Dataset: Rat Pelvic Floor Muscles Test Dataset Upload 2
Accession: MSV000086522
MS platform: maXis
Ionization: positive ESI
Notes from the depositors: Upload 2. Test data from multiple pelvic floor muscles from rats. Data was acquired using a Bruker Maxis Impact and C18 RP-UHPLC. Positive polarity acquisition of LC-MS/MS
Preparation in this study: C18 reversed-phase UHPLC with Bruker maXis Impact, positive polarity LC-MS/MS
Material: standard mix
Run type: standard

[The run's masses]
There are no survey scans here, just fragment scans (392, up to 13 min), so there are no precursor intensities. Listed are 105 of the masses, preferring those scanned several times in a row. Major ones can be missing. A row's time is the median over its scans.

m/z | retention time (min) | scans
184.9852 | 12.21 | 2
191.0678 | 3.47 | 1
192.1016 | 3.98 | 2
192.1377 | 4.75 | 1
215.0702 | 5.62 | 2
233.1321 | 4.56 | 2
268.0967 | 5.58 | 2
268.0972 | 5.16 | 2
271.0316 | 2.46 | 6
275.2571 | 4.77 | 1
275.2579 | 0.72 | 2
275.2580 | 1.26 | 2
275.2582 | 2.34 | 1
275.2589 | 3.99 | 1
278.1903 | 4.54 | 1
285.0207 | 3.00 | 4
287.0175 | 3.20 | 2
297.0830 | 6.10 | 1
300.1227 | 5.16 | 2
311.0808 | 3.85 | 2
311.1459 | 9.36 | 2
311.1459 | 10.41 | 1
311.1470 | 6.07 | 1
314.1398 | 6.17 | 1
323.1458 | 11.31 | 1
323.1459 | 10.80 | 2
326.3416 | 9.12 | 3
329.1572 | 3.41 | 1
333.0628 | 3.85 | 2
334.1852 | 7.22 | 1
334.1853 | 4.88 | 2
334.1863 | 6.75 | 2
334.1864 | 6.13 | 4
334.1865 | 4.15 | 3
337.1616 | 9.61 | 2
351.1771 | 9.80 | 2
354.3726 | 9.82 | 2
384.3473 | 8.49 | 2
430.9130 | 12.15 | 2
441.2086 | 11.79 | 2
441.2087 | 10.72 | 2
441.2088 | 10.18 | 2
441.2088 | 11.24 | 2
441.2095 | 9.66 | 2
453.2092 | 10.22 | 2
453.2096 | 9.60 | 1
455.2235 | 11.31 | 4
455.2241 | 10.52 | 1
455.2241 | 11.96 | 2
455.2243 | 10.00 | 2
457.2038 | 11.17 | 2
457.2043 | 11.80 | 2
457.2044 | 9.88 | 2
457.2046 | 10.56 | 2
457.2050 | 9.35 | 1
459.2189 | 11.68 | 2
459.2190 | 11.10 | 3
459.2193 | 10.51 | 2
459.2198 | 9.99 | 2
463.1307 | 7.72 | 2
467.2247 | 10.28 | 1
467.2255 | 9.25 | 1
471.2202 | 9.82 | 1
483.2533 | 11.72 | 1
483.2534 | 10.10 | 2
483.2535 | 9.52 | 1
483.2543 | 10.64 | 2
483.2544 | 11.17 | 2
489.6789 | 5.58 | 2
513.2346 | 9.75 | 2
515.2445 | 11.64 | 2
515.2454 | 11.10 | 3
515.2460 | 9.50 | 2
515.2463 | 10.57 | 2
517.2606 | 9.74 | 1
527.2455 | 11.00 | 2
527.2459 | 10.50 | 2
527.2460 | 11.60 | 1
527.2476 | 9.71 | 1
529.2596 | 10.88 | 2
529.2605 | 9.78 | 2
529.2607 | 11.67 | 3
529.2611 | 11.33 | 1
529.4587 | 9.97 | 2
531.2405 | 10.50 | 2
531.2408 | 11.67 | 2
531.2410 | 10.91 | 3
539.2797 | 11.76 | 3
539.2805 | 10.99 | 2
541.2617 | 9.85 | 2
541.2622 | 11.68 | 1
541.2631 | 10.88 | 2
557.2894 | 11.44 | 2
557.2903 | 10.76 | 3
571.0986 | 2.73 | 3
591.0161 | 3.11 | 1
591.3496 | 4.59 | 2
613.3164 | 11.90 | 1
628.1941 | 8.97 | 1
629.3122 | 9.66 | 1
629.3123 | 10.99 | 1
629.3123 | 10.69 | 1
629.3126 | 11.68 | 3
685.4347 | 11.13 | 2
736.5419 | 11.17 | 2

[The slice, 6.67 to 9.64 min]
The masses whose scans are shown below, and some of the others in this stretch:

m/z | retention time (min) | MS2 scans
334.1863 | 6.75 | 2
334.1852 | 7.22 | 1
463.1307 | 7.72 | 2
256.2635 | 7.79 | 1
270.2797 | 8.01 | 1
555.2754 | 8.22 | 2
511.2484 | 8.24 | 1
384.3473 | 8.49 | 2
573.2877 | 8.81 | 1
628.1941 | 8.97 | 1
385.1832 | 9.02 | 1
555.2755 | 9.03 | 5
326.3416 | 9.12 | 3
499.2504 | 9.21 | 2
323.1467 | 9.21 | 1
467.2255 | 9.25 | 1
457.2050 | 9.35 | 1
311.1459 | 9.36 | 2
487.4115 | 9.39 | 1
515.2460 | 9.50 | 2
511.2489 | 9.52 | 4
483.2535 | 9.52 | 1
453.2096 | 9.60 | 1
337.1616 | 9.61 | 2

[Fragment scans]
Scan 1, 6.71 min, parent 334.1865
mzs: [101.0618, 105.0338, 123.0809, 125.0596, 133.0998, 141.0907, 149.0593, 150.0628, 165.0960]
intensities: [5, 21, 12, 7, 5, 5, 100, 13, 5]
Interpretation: Fragments with one fitting formula: 141.0907 C8H13O2+, 125.0596 C7H9O2+, 123.0809 C8H11O+. Formula: undetermined. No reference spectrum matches.

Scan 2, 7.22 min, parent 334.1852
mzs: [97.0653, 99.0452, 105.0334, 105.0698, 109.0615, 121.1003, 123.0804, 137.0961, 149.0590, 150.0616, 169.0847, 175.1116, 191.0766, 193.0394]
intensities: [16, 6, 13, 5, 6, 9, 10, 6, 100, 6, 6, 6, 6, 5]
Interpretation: Fragments with one fitting formula: 137.0961 C9H13O+, 123.0804 C8H11O+, 105.0698 C8H9+, 97.0653 C6H9O+. Formula: undetermined. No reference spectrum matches.

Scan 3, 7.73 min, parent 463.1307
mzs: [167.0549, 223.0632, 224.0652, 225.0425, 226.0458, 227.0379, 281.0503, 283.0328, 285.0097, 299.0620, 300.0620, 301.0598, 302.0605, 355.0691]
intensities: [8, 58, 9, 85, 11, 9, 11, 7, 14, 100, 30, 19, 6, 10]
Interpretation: Formula: undetermined. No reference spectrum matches.

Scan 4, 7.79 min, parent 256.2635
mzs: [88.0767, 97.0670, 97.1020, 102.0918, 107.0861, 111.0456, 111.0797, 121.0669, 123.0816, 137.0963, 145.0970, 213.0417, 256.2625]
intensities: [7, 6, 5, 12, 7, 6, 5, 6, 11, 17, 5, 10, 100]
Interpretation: Ion C16H34NO+, likely [M+H]+ of C16H33NO; structure open.

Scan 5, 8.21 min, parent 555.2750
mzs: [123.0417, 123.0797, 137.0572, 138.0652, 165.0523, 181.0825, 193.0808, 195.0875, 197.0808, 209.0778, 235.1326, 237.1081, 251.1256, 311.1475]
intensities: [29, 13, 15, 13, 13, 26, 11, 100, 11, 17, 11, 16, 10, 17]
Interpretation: Formula: undetermined. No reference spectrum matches.

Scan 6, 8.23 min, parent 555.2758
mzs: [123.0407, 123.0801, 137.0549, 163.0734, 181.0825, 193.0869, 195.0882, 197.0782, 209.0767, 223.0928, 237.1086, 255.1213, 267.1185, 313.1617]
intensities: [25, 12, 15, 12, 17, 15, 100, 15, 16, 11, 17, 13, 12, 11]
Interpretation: Fragments with one fitting formula: 123.0801 C8H11O+. Formula: undetermined. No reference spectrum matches.

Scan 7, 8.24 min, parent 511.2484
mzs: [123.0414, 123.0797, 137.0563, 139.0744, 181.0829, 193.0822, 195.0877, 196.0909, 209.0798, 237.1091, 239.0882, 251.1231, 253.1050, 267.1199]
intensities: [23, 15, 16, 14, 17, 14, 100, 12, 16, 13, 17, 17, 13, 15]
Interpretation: Formula: undetermined. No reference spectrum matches.

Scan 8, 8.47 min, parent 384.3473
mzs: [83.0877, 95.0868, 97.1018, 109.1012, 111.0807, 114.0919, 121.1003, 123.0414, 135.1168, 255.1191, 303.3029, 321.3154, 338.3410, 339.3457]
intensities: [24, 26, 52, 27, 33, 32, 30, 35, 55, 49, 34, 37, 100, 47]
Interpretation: Ion formula C23H46NO3+; adduct and structure open.

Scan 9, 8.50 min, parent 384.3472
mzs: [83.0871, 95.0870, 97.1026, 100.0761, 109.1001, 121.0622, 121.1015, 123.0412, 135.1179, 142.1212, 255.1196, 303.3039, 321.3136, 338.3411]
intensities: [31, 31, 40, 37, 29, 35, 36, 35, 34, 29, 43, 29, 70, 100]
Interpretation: Ion formula C23H46NO3+; adduct and structure open.

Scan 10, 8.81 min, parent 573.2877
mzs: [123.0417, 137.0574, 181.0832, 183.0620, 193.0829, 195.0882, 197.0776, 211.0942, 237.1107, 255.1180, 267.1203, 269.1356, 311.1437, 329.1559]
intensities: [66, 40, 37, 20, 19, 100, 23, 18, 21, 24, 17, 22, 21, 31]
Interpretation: Formula: undetermined. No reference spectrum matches.

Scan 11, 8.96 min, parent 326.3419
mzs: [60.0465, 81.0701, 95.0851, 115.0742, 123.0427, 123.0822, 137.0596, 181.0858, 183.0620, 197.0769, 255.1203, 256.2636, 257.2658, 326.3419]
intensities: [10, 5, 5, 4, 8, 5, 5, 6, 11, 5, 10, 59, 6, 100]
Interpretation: Ion C21H44NO+, likely [M+H]+ of C21H43NO; structure open. Confidence 0.85.
Peak formulas, by exact mass: 256.2636 C16H34NO+ | 95.0851 C7H11+ | 81.0701 C6H9+

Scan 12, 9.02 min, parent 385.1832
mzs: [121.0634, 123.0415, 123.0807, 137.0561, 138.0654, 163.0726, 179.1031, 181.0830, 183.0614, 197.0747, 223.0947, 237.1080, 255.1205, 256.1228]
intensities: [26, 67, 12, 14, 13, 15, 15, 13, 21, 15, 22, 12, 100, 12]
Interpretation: Ion formula probably C17H30NaO8+. Confidence 0.60.
Peak formulas, by exact mass: 163.0726 C8H12NaO2+ | 123.0807 C8H11O+

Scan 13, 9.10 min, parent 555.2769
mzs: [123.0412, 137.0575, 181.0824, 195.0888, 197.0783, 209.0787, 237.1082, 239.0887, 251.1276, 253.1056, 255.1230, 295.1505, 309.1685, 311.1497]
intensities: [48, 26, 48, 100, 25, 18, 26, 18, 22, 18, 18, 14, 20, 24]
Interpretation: Formula: undetermined. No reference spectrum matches.

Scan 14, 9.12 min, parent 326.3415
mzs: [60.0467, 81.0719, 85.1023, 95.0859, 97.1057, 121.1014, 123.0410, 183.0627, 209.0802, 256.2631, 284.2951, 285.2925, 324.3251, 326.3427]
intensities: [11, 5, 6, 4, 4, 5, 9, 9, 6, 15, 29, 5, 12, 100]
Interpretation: Ion C21H44NO+, likely [M+H]+ of C21H43NO; structure open.

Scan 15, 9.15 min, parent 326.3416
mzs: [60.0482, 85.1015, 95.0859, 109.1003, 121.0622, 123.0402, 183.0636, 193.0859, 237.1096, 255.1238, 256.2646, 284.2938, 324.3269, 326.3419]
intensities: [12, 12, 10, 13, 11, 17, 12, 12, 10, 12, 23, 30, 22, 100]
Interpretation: Ion formula probably C21H44NO+.

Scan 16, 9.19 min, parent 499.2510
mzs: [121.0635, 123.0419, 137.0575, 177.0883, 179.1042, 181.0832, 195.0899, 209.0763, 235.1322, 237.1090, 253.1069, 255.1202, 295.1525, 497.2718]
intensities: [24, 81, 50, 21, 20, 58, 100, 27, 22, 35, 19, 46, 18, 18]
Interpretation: Ion formula probably C23H40NaO10+. Confidence 0.52.
Peak formulas, by exact mass: 253.1069 C13H17O5+ | 179.1042 C9H16NaO2+ | 177.0883 C9H14NaO2+

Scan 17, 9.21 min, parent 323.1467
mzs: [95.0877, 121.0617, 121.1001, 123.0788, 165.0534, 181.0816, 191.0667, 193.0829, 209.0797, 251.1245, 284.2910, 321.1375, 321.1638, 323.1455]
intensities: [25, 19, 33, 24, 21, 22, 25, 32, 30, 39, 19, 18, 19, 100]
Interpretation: Ion formula probably C15H24NaO6+. This spectrum alone may not be enough to confirm it.

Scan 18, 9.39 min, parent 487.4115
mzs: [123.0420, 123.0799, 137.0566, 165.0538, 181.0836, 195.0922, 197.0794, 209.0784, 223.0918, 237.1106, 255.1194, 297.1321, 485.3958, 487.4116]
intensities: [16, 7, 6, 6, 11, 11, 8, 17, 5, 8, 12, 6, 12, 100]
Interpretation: Formula: undetermined. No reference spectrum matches.

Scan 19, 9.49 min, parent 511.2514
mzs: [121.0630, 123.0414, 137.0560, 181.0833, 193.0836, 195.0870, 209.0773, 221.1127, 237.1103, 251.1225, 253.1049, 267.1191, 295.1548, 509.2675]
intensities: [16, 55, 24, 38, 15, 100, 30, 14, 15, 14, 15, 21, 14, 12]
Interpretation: Ion formula probably C22H35N6O8+. This spectrum alone may not be enough to confirm it. Confidence 0.62.
Peak formulas, by exact mass: 253.1049 C9H13N6O3+ | 221.1127 C8H17N2O5+
Structure candidates for C22H34N6O8 [M+H]+, most likely first: CC(NC(=O)C1CCCN1C(=O)CNC(=O)C1CC(O)CN1C(=O)C1CCCN1C(=O)CN)C(=O)O 0.39 | not listed 0.61

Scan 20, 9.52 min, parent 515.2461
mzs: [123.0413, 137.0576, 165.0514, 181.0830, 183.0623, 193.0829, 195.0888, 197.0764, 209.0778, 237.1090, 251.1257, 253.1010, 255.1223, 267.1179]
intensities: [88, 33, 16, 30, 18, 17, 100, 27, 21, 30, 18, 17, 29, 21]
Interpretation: Ion formula probably C21H35N6O9+. This spectrum alone may not be enough to confirm it. Confidence 0.59.
Peak formulas, by exact mass: 251.1257 C10H15N6O2+

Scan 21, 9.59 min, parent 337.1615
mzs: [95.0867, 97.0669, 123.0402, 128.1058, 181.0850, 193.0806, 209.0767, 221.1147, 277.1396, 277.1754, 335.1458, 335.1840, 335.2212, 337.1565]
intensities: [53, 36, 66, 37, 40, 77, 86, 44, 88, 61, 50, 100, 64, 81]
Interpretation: Losses from the precursor: C2H4O2 to 277.1396. Formula: undetermined. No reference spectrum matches.

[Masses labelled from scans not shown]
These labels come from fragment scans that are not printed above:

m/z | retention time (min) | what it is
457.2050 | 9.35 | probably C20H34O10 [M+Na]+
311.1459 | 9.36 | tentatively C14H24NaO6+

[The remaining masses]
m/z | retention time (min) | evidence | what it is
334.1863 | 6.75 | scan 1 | unknown
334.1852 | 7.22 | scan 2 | unknown
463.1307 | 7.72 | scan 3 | unknown
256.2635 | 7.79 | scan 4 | probably C16H33NO [M+H]+
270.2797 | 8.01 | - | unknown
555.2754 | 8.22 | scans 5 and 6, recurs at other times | unknown (perhaps background, or a peak's tail)
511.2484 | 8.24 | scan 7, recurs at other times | unknown (perhaps background, or a peak's tail)
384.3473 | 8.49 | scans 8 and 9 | probably C23H46NO3+
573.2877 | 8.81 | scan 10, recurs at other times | unknown (perhaps background, or a peak's tail)
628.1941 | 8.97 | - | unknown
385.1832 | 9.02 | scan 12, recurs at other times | tentatively C17H30NaO8+ (perhaps background, or a peak's tail)
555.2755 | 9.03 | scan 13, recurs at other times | unknown (perhaps background, or a peak's tail)
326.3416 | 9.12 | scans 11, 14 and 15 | probably C21H43NO [M+H]+
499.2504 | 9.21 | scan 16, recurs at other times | tentatively C23H40NaO10+ (perhaps background, or a peak's tail)
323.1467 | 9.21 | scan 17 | tentatively C15H24NaO6+
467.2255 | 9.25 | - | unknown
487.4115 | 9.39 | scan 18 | unknown
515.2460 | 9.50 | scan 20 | tentatively C21H35N6O9+
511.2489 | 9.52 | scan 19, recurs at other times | tentatively C22H35N6O8+ (perhaps background, or a peak's tail)
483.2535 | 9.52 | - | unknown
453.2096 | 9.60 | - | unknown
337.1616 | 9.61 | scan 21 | unknown